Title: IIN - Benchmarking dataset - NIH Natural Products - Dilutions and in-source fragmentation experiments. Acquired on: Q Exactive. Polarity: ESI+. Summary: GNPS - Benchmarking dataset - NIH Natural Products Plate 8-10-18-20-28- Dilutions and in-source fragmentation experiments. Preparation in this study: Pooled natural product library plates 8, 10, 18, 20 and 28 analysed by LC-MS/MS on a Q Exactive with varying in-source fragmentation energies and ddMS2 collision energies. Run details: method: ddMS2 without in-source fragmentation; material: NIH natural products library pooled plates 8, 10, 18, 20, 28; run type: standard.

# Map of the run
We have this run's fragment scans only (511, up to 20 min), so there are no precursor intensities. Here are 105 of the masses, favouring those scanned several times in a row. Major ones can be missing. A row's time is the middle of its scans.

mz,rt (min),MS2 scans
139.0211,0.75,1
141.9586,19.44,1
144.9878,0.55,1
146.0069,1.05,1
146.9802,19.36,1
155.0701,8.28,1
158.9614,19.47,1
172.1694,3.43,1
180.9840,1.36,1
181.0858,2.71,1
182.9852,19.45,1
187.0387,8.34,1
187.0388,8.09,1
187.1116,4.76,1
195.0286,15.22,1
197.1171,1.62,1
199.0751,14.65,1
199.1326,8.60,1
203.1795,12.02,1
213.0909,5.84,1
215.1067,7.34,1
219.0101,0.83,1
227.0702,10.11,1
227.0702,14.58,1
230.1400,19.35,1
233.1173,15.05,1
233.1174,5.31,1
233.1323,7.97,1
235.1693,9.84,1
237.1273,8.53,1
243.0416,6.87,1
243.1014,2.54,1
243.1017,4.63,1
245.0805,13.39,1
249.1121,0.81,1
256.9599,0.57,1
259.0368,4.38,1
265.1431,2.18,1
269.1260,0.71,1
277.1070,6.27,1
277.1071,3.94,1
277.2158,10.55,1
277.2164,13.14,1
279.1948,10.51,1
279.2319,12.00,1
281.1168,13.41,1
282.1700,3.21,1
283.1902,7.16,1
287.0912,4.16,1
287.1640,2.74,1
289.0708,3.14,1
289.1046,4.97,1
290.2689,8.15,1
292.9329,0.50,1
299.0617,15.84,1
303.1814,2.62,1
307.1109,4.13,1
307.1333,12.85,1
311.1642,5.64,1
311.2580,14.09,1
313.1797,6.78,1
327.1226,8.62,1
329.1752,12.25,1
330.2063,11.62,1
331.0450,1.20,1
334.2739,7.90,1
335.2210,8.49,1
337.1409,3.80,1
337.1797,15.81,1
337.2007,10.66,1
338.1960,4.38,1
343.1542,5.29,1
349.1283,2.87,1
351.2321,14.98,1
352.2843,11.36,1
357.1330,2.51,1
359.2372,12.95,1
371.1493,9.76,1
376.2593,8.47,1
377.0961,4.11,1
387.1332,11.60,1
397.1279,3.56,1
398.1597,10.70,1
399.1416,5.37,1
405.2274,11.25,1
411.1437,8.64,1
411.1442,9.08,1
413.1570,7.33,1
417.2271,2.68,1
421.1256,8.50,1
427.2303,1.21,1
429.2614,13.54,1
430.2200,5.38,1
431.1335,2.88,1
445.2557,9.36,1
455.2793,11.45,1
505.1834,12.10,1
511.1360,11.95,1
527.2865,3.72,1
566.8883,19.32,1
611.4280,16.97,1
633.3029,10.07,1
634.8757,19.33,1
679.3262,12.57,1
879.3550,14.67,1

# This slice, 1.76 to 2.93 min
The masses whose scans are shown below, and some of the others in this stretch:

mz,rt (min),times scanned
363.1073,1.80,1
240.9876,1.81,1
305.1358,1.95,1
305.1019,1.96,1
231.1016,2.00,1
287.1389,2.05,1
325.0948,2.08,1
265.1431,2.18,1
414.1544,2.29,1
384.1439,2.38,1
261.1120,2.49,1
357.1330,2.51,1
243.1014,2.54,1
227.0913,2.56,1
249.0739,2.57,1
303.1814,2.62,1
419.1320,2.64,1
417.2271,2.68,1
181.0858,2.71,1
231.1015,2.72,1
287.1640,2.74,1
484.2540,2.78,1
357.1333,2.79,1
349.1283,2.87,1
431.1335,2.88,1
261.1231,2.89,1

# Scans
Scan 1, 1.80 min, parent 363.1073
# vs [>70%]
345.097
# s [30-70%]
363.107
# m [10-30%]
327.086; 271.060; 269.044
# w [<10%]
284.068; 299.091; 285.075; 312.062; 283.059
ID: Likely formula C18H18O8 ([M+H]+, ion C18H19O8+). Class: Benzopyrans.
Annotated peaks:
m/z 269.044 C15H9O5+
m/z 271.060 C15H11O5+ (loss of C3H8O3)
m/z 299.091 C17H15O5+ (loss of CH2O2 + H2O)
m/z 327.086 C18H15O6+ (loss of 2 H2O)
m/z 345.097 C18H17O7+ (loss of H2O)
m/z 363.107 precursor

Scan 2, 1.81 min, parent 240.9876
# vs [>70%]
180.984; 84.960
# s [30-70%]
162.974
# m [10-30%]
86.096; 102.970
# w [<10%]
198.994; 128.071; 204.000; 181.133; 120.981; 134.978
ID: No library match. Formula: undetermined.

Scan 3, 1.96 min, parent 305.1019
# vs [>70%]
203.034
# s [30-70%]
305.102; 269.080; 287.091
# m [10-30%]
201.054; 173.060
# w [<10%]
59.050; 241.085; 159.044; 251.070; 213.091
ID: Likely formula C16H16O6 ([M+H]+, ion C16H17O6+). Class: Coumarins and derivatives.
Annotated peaks:
m/z 59.050 C3H7O+
m/z 173.060 C11H9O2+
m/z 201.054 C12H9O3+
m/z 203.034 C11H7O4+
m/z 269.080 C16H13O4+ (loss of 2 H2O)
m/z 287.091 C16H15O5+ (loss of H2O)
m/z 305.102 precursor
Ranked candidates for C16H16O6 [M+H]+:
Oxypeucedanin, CC(C)(O)C(O)COc1c2ccoc2cc2oc(=O)ccc12, p=16%
Heraclenol, CC(C)(O)C(O)COc1c2occc2cc2ccc(=O)oc12, p=4%
none of these, p=80%

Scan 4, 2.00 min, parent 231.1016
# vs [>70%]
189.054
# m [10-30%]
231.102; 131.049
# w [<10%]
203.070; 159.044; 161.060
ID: Composition C14H15O3+; not identified further. Class: Coumarins and derivatives.
Annotated peaks:
m/z 131.049 C9H7O+
m/z 159.044 C10H7O2+ (loss of C4H8O)
m/z 189.054 C11H9O3+ (loss of C3H6)
m/z 203.070 C12H11O3+ (loss of C2H4)
m/z 231.102 precursor

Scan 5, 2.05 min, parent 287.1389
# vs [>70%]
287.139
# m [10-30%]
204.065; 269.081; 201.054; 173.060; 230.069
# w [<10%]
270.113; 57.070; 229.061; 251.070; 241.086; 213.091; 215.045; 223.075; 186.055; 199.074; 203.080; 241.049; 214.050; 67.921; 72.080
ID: Composition C16H19N2O3+; not identified further.
Annotated peaks:
m/z 57.070 C4H9+
m/z 173.060 C11H9O2+
m/z 186.055 C11H8NO2+
m/z 199.074 C13H11O2+ (loss of C3H8N2O)
m/z 201.054 C12H9O3+ (loss of C4H10N2)
m/z 204.065 C11H10NO3+ (loss of C5H9N)
m/z 213.091 C14H13O2+ (loss of C2H6N2O)
m/z 214.050 C12H8NO3+ (loss of C4H11N)
m/z 215.045 C11H7N2O3+ (loss of C5H12)
m/z 223.075 C15H11O2+
m/z 229.061 C12H9N2O3+ (loss of C4H10)
m/z 230.069 C12H10N2O3+•
m/z 241.086 C15H13O3+ (loss of CH6N2)
m/z 270.113 C16H16NO3+ (loss of NH3)
m/z 287.139 precursor

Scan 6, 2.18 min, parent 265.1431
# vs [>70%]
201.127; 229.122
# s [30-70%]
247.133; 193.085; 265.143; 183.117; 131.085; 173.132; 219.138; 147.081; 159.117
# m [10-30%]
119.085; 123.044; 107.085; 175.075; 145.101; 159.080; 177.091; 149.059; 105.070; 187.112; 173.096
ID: Composition C15H21O4+; not identified further. Class: Prenol lipids.
Annotated peaks:
m/z 105.070 C8H9+
m/z 107.085 C8H11+
m/z 119.085 C9H11+
m/z 123.044 C7H7O2+
m/z 131.085 C10H11+
m/z 145.101 C11H13+
m/z 147.081 C10H11O+
m/z 149.059 C9H9O2+
m/z 159.080 C11H11O+
m/z 159.117 C12H15+
m/z 173.096 C12H13O+ (loss of C3H8O3)
m/z 173.132 C13H17+ (loss of C2H4O4)
m/z 175.075 C11H11O2+ (loss of C4H10O2)
m/z 177.091 C11H13O2+ (loss of C4H8O2)
m/z 183.117 C14H15+
m/z 187.112 C13H15O+ (loss of C2H6O3)
m/z 193.085 C11H13O3+ (loss of C4H8O)
m/z 201.127 C14H17O+ (loss of CH2O2 + H2O)
m/z 219.138 C14H19O2+ (loss of CH2O2)
m/z 229.122 C15H17O2+ (loss of 2 H2O)
m/z 247.133 C15H19O3+ (loss of H2O)
m/z 265.143 precursor

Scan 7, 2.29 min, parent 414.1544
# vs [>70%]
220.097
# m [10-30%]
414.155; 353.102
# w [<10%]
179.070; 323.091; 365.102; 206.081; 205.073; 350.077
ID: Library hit: Noscapine; C22H23NO7; [M+H]+; COc1ccc2c(c1OC)C(=O)OC2C1c2c(cc3c(c2OC)OCO3)CCN1C. Class: Alkaloids and derivatives / Phthalide isoquinolines.
Annotated peaks:
m/z 179.070 C10H11O3+
m/z 206.081 C11H12NO3+
m/z 220.097 C12H14NO3+ (*C1c2c(cc3c(c2OC)OCO3)CCN1C)
m/z 323.091 C19H15O5+ (loss of C3H9NO2)
m/z 353.102 C20H17O6+ (loss of C2H7NO)
m/z 365.102 C21H17O6+
m/z 414.155 precursor

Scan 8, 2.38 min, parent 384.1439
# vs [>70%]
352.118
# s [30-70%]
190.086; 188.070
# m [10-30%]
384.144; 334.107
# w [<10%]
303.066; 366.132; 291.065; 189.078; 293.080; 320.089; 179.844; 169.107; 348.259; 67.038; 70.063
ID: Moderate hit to Rhoeadine, COC1OC2c3cc4c(cc3CCN(C)C2c2ccc3c(c21)OCO3)OCO4; C21H21NO6 as [M+H]+. The formula is firmer than the structure. Class: Rhoeadine alkaloids.
Annotated peaks:
m/z 188.070 C11H10NO2+
m/z 190.086 C11H12NO2+
m/z 291.065 C18H11O4+
m/z 293.080 C18H13O4+ (loss of C3H9NO2)
m/z 303.066 C19H11O4+
m/z 334.107 C20H16NO4+
m/z 352.118 C20H18NO5+ (loss of CH4O)
m/z 366.132 C21H20NO5+ (loss of H2O)
m/z 384.144 precursor

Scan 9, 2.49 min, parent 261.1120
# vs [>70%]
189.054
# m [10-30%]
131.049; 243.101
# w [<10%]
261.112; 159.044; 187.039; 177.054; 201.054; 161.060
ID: Composition C15H17O4+; not identified further. Class: Coumarins and derivatives.
Annotated peaks:
m/z 131.049 C9H7O+
m/z 189.054 C11H9O3+ (loss of C4H8O)
m/z 243.101 C15H15O3+ (loss of H2O)
m/z 261.112 precursor

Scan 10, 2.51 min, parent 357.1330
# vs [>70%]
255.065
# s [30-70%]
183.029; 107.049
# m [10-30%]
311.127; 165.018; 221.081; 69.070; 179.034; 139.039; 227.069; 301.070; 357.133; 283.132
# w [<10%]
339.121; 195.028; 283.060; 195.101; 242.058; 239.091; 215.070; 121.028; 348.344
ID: Composition C20H21O6+; not identified further.
Annotated peaks:
m/z 69.070 C5H9+
m/z 107.049 C7H7O+
m/z 121.028 C7H5O2+
m/z 139.039 C7H7O3+
m/z 165.018 C8H5O4+
m/z 179.034 C9H7O4+
m/z 183.029 C8H7O5+
m/z 195.028 C9H7O5+
m/z 195.101 C11H15O3+
m/z 215.070 C13H11O3+
m/z 221.081 C12H13O4+
m/z 227.069 C14H11O3+
m/z 239.091 C12H15O5+
m/z 255.065 C15H11O4+
m/z 283.060 C16H11O5+ (loss of C4H10O)
m/z 283.132 C18H19O3+ (loss of C2H2O3)
m/z 301.070 C16H13O6+ (loss of C4H8)
m/z 311.127 C19H19O4+ (loss of CH2O2)
m/z 357.133 precursor

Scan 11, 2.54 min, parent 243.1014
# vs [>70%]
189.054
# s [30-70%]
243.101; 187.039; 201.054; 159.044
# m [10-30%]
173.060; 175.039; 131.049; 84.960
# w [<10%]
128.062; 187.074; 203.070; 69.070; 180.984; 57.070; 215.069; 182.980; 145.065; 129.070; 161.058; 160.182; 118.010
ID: Composition C15H15O3+; not identified further. Class: Coumarins and derivatives.
Annotated peaks:
m/z 57.070 C4H9+
m/z 69.070 C5H9+
m/z 131.049 C9H7O+
m/z 145.065 C10H9O+ (loss of C5H6O2)
m/z 159.044 C10H7O2+ (loss of C5H8O)
m/z 173.060 C11H9O2+ (loss of C4H6O)
m/z 175.039 C10H7O3+ (loss of C5H8)
m/z 187.039 C11H7O3+ (loss of C4H8)
m/z 189.054 C11H9O3+ (loss of C4H6)
m/z 201.054 C12H9O3+ (loss of C3H6)
m/z 203.070 C12H11O3+ (loss of C3H4)
m/z 215.069 C13H11O3+ (loss of C2H4)
m/z 243.101 precursor

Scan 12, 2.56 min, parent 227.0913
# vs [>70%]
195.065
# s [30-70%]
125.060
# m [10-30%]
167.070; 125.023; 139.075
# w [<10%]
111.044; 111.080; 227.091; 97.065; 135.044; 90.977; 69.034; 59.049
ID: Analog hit: 3-(4-methoxy-6-oxopyran-2-yl)butanoic acid | COc1cc(C(C)CC(=O)O)oc(=O)c1 | [M+H]+ | delta +14.0157 | +CH2. Formula C11H14O5, [M+H]+. Likely change: one more CH2 (methylated form or homolog). The formula is firmer than the structure.
Annotated peaks:
m/z 59.049 C3H7O+
m/z 69.034 C4H5O+
m/z 97.065 C6H9O+
m/z 111.044 C6H7O2+
m/z 111.080 C7H11O+
m/z 125.023 C6H5O3+
m/z 125.060 C7H9O2+
m/z 135.044 C8H7O2+ (loss of C3H8O3)
m/z 139.075 C8H11O2+ (loss of C3H4O3)
m/z 167.070 C9H11O3+ (loss of C2H4O2)
m/z 195.065 C10H11O4+ (loss of CH4O)
m/z 227.091 precursor

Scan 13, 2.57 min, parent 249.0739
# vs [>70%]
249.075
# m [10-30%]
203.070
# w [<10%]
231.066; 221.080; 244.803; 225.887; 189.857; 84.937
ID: Comes out with scan 12, and together they fit one molecule, C11H14O5, as [M+H]+ there and [M+Na]+ here. That would make the ion C11H14NaO5+.

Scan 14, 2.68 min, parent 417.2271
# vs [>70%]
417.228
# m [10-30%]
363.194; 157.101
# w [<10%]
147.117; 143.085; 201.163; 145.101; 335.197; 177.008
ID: [M+H]+ of C24H32O6, probably Arenobufagin, CC12CCC(O)CC1CCC1C2C(O)C(=O)C2(C)C(c3ccc(=O)oc3)CCC12O. Class: Steroids and steroid derivatives.
Annotated peaks:
m/z 143.085 C11H11+
m/z 145.101 C11H13+
m/z 147.117 C11H15+
m/z 157.101 C12H13+
m/z 201.163 C15H21+
m/z 363.194 C24H27O3+ (loss of 3 H2O)
m/z 417.228 precursor
Ranked candidates for C24H32O6 [M+H]+:
Arenobufagin, CC12CCC(O)CC1CCC1C2C(O)C(=O)C2(C)C(c3ccc(=O)oc3)CCC12O, p=71%
Hellebrigenin, CC12CCC3C(CCC4(O)CC(O)CCC34C=O)C1(O)CCC2c1ccc(=O)oc1, p=7%
CC12C(O)CC(O)CC1CCC1C2CC(O)C2(C)C(c3ccc(=O)oc3)CC3OC312, p=3%
CC12C(O)CC(O)CC1CCC1C2CCC2(C)C(c3ccc(=O)oc3)C(O)C3OC132, p=3%
Desacetylcinobufotalin, CC12CCC(O)CC1(O)CCC1C2CCC2(C)C(c3ccc(=O)oc3)C(O)C3OC132, p=3%
none of these, p=13%

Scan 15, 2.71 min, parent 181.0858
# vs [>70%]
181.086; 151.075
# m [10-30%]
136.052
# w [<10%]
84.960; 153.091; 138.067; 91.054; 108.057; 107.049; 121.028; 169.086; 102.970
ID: Tentatively (2,4,5-trimethoxyphenyl)methanol, COc1cc(OC)c(OC)cc1CO (C10H14O4, [M+H-H2O]+). Class: Phenol ethers.
Annotated peaks:
m/z 136.052 C8H8O2+•
m/z 151.075 C9H11O2+ (loss of CH2O)
m/z 153.091 C9H13O2+ (loss of CO)
m/z 181.086 precursor
Ranked candidates for C10H14O4 [M+H-H2O]+:
(2,4,5-trimethoxyphenyl)methanol, COc1cc(OC)c(OC)cc1CO, p=68%
(2,3,6-trimethoxyphenyl)methanol, COc1ccc(OC)c(OC)c1CO, p=8%
none of these, p=24%

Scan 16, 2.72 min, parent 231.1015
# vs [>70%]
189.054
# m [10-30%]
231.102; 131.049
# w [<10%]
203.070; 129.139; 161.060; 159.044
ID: Composition C14H15O3+; not identified further. Class: Coumarins and derivatives.
Annotated peaks:
m/z 131.049 C9H7O+
m/z 189.054 C11H9O3+ (loss of C3H6)
m/z 203.070 C12H11O3+ (loss of C2H4)
m/z 231.102 precursor

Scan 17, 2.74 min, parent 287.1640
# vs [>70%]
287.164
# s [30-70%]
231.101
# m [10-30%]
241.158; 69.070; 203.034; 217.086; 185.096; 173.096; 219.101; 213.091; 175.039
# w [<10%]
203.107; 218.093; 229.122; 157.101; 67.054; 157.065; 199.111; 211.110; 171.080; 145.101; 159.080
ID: Composition C18H23O3+; not identified further.
Annotated peaks:
m/z 67.054 C5H7+
m/z 69.070 C5H9+
m/z 145.101 C11H13+
m/z 157.065 C11H9O+
m/z 157.101 C12H13+
m/z 159.080 C11H11O+
m/z 171.080 C12H11O+
m/z 173.096 C12H13O+
m/z 175.039 C10H7O3+
m/z 185.096 C13H13O+
m/z 199.111 C14H15O+ (loss of C4H8O2)
m/z 203.107 C13H15O2+ (loss of C5H8O)
m/z 213.091 C14H13O2+ (loss of C4H10O)
m/z 217.086 C13H13O3+ (loss of C5H10)
m/z 218.093 C13H14O3+•
m/z 219.101 C13H15O3+ (loss of C5H8)
m/z 229.122 C15H17O2+ (loss of C3H6O)
m/z 231.101 C14H15O3+ (loss of C4H8)
m/z 241.158 C17H21O+ (loss of CH2O2)
m/z 287.164 precursor

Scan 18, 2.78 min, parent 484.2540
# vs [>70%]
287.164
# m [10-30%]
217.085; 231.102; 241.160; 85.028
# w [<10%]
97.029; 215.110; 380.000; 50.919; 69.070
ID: [M+NH4]+ of C24H34O9; a weak lead is CC(C)=CCc1cc(OC2OC(CO)C(O)C(O)C2O)cc(CC=C(C)C)c1C(O)C(=O)O or something close to it. Class: Organooxygen compounds.
Annotated peaks:
m/z 69.070 C5H9+
m/z 85.028 C4H5O2+
m/z 97.029 C5H5O2+
m/z 217.085 C13H13O3+
m/z 231.102 C14H15O3+
m/z 287.164 C18H23O3+
Ranked candidates for C24H34O9 [M+NH4]+:
CC(C)=CCc1cc(OC2OC(CO)C(O)C(O)C2O)cc(CC=C(C)C)c1C(O)C(=O)O, p=38%
COC(C)(C)C=Cc1cc(C(=O)O)cc(CC=C(C)C)c1OC1OC(CO)C(O)C(O)C1O, p=4%
CC(C)=CCc1cc(C(OC2OC(CO)C(O)C(O)C2O)C(=O)O)cc(CC=C(C)C)c1O (in silico), p=3%
CC(C)=CCc1cc(C(O)C(=O)O)cc(CC=C(C)C)c1OC1OC(CO)C(O)C(O)C1O (in silico), p=3%
none of these, p=52%

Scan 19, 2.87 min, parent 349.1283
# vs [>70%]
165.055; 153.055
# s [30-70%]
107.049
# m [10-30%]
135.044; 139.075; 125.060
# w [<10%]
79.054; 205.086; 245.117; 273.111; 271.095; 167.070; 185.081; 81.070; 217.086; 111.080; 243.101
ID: Likely formula C18H20O7 ([M+H]+, ion C18H21O7+).
Annotated peaks:
m/z 79.054 C6H7+
m/z 107.049 C7H7O+
m/z 125.060 C7H9O2+
m/z 135.044 C8H7O2+
m/z 139.075 C8H11O2+
m/z 153.055 C8H9O3+
m/z 165.055 C9H9O3+
m/z 205.086 C12H13O3+
m/z 245.117 C15H17O3+
m/z 271.095 C16H15O4+ (loss of C2H6O3)
m/z 273.111 C16H17O4+ (loss of C2H4O3)
Ranked candidates:
COC1(C)C(O)C(=O)C(C)=C2Oc3c(C)c(O)cc(C)c3C(=O)OC21 as [M+H]+, p=6%
Roseopurpurin A, COC1(C)C(O)C(O)=C(C)C(=O)C1Oc1c(C)c(O)cc(C)c1C(=O)O as [M+H-H2O]+, p=5%
Roseopurpurin C, COC1(C)C(O)C(=O)C(C)=C2OC(=O)c3c(C)cc(O)c(C)c3OC21 as [M+H]+, p=5%
none of these, p=84%

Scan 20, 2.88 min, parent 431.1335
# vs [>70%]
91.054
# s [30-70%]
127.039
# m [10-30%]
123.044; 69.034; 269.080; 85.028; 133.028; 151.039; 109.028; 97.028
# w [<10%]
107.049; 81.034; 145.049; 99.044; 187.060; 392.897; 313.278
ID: Composition C22H23O9+; not identified further.
Annotated peaks:
m/z 69.034 C4H5O+
m/z 81.034 C5H5O+
m/z 85.028 C4H5O2+
m/z 91.054 C7H7+
m/z 97.028 C5H5O2+
m/z 99.044 C5H7O2+
m/z 107.049 C7H7O+
m/z 109.028 C6H5O2+
m/z 123.044 C7H7O2+
m/z 127.039 C6H7O3+
m/z 133.028 C8H5O2+
m/z 145.049 C6H9O4+
m/z 151.039 C8H7O3+
m/z 187.060 C8H11O5+
m/z 269.080 C16H13O4+

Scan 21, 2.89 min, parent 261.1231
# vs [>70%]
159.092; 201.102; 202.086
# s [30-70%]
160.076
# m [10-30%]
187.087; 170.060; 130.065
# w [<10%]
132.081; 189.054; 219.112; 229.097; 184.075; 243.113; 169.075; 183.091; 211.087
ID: Tentatively methyl (2S)-2-acetamido-3-(1H-indol-3-yl)propanoate, COC(=O)C(Cc1c[nH]c2ccccc12)NC(C)=O (C14H16N2O3, [M+H]+). Class: Carboxylic acids and derivatives.
Annotated peaks:
m/z 130.065 C9H8N+
m/z 132.081 C9H10N+
m/z 159.092 C10H11N2+
m/z 160.076 C10H10NO+
m/z 169.075 C11H9N2+ (loss of C3H8O3)
m/z 170.060 C11H8NO+ (loss of C3H9NO2)
m/z 183.091 C12H11N2+ (loss of C2H6O3)
m/z 184.075 C12H10NO+ (loss of C2H7NO2)
m/z 187.087 C11H11N2O+ (loss of C3H6O2)
m/z 189.054 C11H9O3+ (loss of C3H8N2)
m/z 201.102 C12H13N2O+ (loss of C2H4O2)
m/z 202.086 C12H12NO2+ (loss of C2H5NO)
m/z 211.087 C13H11N2O+
m/z 219.112 C12H15N2O2+ (loss of C2H2O)
m/z 229.097 C13H13N2O2+ (loss of CH4O)
m/z 243.113 C14H15N2O2+ (loss of H2O)
Ranked candidates for C14H16N2O3 [M+H]+:
methyl (2S)-2-acetamido-3-(1H-indol-3-yl)propanoate, COC(=O)C(Cc1c[nH]c2ccccc12)NC(C)=O, p=66%
N-acetyl-N-[2-(5-hydroxy-1H-indol-3-yl)ethyl]acetamide, CC(=O)N(CCc1c[nH]c2ccc(O)cc12)C(C)=O, p=6%
none of these, p=28%

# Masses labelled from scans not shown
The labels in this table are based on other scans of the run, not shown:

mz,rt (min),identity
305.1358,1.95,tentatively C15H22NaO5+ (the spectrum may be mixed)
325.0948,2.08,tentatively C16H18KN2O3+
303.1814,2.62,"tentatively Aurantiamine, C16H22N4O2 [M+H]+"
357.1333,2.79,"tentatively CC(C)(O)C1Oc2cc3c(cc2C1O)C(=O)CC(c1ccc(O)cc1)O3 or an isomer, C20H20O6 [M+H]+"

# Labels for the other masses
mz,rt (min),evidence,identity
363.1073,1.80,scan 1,probably C18H18O8 [M+H]+
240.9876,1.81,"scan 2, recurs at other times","no label (perhaps background, or a peak's tail)"
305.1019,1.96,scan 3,probably C16H16O6 [M+H]+
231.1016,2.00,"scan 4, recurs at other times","C14H15O3+ (perhaps background, or a peak's tail)"
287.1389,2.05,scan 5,C16H19N2O3+
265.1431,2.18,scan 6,C15H21O4+
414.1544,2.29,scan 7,"putatively Noscapine, C22H23NO7 [M+H]+"
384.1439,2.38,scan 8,"tentatively Rhoeadine or an isomer, C21H21NO6 [M+H]+"
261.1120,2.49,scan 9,C15H17O4+
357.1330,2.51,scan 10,C20H21O6+
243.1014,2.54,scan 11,C15H15O3+
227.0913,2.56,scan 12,probably C11H14O5 [M+H]+
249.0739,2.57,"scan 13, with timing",probably [M+Na]+ of the molecule that gives 227.0913 (C11H14O5)
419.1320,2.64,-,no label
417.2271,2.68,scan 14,"likely Arenobufagin, C24H32O6 [M+H]+"
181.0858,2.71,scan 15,"tentatively (2,4,5-trimethoxyphenyl)methanol, C10H14O4 [M+H-H2O]+"
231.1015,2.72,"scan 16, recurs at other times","C14H15O3+ (perhaps background, or a peak's tail)"
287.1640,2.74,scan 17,C18H23O3+
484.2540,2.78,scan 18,"tentatively CC(C)=CCc1cc(OC2OC(CO)C(O)C(O)C2O)cc(CC=C(C)C)c1C(O)C(=O)O or an isomer, C24H34O9 [M+NH4]+"
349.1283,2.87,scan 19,probably C18H20O7 [M+H]+
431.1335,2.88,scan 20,C22H23O9+
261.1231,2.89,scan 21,"tentatively methyl (2S)-2-acetamido-3-(1H-indol-3-yl)propanoate, C14H16N2O3 [M+H]+"

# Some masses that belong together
- At 2.56 min, 2 masses probably come from one molecule, C11H14O5: 227.0913 [M+H]+ and 249.0739 [M+Na]+.